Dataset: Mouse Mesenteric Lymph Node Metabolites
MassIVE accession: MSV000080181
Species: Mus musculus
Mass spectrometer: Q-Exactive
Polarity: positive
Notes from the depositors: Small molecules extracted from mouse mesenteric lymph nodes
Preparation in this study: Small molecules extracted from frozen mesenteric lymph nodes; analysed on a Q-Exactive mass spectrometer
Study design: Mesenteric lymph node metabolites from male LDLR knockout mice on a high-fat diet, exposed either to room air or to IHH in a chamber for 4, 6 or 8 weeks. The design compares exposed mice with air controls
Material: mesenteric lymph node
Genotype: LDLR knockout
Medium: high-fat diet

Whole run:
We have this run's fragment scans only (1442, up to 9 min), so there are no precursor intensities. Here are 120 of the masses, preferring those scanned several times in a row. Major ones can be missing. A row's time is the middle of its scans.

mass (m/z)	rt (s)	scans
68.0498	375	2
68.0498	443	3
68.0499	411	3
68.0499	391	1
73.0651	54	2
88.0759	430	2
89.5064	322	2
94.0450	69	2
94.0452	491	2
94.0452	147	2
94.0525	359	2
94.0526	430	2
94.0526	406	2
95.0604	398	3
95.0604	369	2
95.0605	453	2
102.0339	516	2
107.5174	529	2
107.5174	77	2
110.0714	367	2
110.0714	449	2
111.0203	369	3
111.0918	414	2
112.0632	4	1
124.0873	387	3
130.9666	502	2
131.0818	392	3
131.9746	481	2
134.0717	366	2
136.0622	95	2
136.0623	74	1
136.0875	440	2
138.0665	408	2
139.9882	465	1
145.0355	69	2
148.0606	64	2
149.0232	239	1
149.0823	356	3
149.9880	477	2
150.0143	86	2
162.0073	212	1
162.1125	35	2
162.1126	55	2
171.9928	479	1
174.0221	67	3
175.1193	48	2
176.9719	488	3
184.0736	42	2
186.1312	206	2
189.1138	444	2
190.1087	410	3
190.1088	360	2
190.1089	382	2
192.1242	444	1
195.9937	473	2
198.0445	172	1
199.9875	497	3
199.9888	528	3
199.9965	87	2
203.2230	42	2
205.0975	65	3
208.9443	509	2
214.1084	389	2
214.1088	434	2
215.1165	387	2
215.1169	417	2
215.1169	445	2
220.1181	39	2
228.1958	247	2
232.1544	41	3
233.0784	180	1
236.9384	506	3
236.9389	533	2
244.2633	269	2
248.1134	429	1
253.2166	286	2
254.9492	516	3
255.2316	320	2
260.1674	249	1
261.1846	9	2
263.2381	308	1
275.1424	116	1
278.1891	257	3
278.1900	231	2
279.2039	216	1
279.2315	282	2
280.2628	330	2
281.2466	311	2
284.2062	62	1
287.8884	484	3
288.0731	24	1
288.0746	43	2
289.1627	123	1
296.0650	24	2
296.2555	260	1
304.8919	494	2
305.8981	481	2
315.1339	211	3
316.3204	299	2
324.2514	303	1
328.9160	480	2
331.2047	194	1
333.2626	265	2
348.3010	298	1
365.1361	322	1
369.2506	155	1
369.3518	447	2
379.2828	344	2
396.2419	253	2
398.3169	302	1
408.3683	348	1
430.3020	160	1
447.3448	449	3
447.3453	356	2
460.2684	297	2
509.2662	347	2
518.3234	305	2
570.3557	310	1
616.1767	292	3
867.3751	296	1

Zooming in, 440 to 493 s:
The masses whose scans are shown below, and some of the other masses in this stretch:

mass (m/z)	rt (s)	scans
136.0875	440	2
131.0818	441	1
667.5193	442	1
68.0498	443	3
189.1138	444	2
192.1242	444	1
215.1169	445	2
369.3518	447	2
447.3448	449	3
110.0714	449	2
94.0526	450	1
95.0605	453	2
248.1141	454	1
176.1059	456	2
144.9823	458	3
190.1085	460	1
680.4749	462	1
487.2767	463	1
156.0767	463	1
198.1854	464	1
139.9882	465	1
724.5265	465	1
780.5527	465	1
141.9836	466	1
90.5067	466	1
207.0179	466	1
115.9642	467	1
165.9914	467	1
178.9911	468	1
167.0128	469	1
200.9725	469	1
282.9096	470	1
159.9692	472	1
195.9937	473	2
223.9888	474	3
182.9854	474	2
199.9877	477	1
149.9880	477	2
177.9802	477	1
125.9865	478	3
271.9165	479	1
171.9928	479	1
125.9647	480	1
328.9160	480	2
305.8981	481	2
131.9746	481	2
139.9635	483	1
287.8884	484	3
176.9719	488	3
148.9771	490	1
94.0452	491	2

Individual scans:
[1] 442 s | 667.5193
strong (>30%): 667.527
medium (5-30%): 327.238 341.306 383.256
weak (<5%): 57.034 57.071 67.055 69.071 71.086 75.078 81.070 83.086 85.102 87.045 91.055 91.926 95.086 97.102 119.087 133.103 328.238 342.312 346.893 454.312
By mass alone: 97.102 C7H13+, 95.086 C7H11+, 91.055 C7H7+, 87.045 C4H7O2+, 85.102 C6H13+, 83.086 C6H11+, 81.070 C6H9+, 71.086 C5H11+, 69.071 C5H9+, 67.055 C5H7+, 57.071 C4H9+, 57.034 C3H5O+. No formula scored well. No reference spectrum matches.

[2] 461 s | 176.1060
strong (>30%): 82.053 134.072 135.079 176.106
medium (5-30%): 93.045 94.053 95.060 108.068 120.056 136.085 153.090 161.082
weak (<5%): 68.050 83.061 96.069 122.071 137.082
Tentative composition C11H14NO+. The call may need more than this one scan.

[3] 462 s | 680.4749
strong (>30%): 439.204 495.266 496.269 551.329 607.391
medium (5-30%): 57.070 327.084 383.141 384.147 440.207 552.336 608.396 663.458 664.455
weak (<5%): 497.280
[M+NH4]+ of C42H63O4P, probably Tris(2,4-di-tert-butylphenyl)phosphate, CC(C)(C)c1ccc(OP(=O)(Oc2ccc(C(C)(C)C)cc2C(C)(C)C)Oc2ccc(C(C)(C)C)cc2C(C)(C)C)c(C(C)(C)C)c1. Likely class: Organic phosphoric acids and derivatives.
Chance of each structure for C42H63O4P [M+NH4]+: Tris(2,4-di-tert-butylphenyl)phosphate, CC(C)(C)c1ccc(OP(=O)(Oc2ccc(C(C)(C)C)cc2C(C)(C)C)Oc2ccc(C(C)(C)C)cc2C(C)(C)C)c(C(C)(C)C)c1 86%; none of these 14%
Annotated peaks: 57.070 C4H9+ (piece *C(C)(C)C); 383.141 C22H24O4P+; 439.204 C26H32O4P+; 495.266 C30H40O4P+; 551.329 C34H48O4P+; 552.336 C34H49O4P+•; 607.391 C38H56O4P+ loss of C4H11N; 608.396 C38H57O4P+•; 663.458 C42H64O4P+ loss of NH3

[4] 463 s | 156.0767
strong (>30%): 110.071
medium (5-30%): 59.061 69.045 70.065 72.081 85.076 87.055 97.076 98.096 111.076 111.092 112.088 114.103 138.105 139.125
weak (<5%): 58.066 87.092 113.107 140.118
Tentatively histidine, NC(Cc1c[nH]cn1)C(=O)O (C6H9N3O2, [M+H]+).
Chance of each structure for C6H9N3O2 [M+H]+: histidine, NC(Cc1c[nH]cn1)C(=O)O 63%; none of these 37%
Annotated peaks: 58.066 C3H8N+ loss of C3H2N2O2; 59.061 C2H7N2+ loss of C4H3NO2; 69.045 C3H5N2+ loss of C3H5NO2; 70.065 C4H8N+ loss of C2H2N2O2; 72.081 C4H10N+ loss of C2N2O2; 85.076 C4H9N2+ loss of C2HNO2; 87.055 C3H7N2O+ loss of C3H3NO; 97.076 C5H9N2+ loss of CHNO2; 110.071 C5H8N3+ loss of CH2O2

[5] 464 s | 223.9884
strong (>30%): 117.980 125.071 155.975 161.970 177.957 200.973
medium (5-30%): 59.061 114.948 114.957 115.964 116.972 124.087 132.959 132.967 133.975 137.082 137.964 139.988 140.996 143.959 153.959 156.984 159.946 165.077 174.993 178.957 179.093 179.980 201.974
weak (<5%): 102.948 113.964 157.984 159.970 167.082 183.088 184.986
Reads as inorganic or metal-containing ion. This scan alone may not settle the call.

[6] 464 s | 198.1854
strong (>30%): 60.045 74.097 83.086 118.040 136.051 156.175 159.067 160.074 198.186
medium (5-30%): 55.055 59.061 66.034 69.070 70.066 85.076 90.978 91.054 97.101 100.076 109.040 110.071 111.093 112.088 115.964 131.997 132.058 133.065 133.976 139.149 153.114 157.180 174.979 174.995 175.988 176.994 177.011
Likely formula C12H23NO ([M+H]+, ion C12H24NO+).

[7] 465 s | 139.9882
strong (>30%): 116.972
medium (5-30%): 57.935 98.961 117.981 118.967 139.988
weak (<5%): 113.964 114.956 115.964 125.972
Reads as inorganic or metal-containing ion.

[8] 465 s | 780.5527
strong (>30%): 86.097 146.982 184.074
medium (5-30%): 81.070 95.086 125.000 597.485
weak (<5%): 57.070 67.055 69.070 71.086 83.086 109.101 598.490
Tentatively the lipid PC 36:5 (C44H78NO8P, [M+H]+).
Annotated peaks: 57.070 C4H9+; 67.055 C5H7+; 81.070 C6H9+; 86.097 C5H12N+; 95.086 C7H11+; 125.000 C2H6O4P+; 184.074 C5H15NO4P+

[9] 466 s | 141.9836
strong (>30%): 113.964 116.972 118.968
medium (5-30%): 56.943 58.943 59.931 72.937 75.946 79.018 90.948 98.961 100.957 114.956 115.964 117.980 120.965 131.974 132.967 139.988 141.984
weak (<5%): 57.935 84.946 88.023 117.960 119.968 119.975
Reads as inorganic or metal-containing ion. This scan alone may not settle the call.

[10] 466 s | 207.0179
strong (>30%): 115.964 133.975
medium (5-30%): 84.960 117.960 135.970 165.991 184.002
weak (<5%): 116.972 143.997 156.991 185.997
Reads as inorganic or metal-containing ion.

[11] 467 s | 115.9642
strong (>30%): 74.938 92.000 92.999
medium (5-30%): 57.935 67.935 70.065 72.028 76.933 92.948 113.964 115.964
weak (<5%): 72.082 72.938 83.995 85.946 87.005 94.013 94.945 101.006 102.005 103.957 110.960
Probably not a sample metabolite as such: nickel adduct ion, NiC2H4NO+. This scan alone may not settle the call.

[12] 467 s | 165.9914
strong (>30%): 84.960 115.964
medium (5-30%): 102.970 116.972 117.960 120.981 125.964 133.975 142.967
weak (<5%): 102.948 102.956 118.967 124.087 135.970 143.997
Reads as inorganic or metal-containing ion.

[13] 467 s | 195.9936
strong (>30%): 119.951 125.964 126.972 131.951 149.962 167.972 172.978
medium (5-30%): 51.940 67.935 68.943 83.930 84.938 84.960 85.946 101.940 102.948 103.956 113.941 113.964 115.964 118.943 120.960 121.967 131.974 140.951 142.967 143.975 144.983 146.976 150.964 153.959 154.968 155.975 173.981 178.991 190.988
Reads as inorganic or metal-containing ion.

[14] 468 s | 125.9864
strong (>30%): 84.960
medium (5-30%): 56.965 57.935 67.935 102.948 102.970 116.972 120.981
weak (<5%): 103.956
Reads as inorganic or metal-containing ion.

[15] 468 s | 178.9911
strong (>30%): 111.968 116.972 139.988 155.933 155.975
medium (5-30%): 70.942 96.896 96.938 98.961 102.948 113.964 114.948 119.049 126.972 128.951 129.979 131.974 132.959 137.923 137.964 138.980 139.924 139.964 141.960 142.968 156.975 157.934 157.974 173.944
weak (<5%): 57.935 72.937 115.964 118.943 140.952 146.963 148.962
Reads as inorganic or metal-containing ion.

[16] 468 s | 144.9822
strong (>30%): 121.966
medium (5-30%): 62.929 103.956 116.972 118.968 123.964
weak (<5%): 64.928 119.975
Reads as inorganic or metal-containing ion.

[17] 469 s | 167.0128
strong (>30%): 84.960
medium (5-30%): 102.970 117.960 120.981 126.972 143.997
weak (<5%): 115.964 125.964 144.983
Reads as inorganic or metal-containing ion.

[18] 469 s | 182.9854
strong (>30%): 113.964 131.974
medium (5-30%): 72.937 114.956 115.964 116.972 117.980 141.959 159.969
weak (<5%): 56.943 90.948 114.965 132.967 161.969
Reads as inorganic or metal-containing ion.

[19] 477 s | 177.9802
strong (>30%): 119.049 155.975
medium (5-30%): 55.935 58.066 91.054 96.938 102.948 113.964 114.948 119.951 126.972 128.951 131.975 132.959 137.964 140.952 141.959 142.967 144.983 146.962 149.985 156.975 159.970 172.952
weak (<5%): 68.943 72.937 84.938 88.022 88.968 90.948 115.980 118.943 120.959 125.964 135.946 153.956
Reads as inorganic or metal-containing ion.

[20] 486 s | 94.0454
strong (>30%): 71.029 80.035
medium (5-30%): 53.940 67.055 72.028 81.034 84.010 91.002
No formula scored well. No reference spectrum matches.

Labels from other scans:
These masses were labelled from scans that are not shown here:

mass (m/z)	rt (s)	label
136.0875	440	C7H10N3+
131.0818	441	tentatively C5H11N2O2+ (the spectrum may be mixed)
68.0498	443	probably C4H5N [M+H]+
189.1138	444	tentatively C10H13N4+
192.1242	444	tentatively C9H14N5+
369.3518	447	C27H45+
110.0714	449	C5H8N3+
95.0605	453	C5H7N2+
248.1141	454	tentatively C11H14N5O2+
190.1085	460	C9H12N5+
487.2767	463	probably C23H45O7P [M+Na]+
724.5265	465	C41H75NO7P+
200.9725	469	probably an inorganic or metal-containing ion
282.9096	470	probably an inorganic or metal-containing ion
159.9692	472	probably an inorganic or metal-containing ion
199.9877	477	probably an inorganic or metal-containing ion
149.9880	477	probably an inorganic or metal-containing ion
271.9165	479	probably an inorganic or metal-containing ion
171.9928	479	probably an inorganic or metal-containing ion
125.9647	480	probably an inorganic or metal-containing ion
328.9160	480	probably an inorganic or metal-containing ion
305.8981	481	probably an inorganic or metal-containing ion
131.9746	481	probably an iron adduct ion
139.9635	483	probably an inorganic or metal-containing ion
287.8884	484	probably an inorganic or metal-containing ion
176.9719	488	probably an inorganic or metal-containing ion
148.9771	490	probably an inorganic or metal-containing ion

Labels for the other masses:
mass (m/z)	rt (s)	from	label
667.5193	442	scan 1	unassigned
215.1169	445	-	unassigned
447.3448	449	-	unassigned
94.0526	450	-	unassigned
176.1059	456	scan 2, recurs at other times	tentatively C11H14NO+ (perhaps background, or a peak's tail)
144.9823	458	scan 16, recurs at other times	probably an inorganic or metal-containing ion (perhaps background, or a peak's tail)
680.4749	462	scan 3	likely Tris(2,4-di-tert-butylphenyl)phosphate, C42H63O4P [M+NH4]+, usually a lab contaminant
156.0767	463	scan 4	tentatively histidine, C6H9N3O2 [M+H]+
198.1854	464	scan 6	probably C12H23NO [M+H]+
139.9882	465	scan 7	probably an inorganic or metal-containing ion
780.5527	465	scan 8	tentatively PC 36:5, C44H78NO8P [M+H]+
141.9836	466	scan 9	probably an inorganic or metal-containing ion
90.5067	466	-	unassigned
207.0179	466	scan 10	probably an inorganic or metal-containing ion
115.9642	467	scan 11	probably a nickel adduct ion
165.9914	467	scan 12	probably an inorganic or metal-containing ion
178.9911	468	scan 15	probably an inorganic or metal-containing ion
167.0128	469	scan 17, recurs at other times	probably an inorganic or metal-containing ion (perhaps background, or a peak's tail)
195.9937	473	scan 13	probably an inorganic or metal-containing ion
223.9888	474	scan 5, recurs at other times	probably an inorganic or metal-containing ion (perhaps background, or a peak's tail)
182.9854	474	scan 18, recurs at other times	probably an inorganic or metal-containing ion (perhaps background, or a peak's tail)
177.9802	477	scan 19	probably an inorganic or metal-containing ion
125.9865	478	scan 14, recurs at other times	probably an inorganic or metal-containing ion (perhaps background, or a peak's tail)
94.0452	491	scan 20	unassigned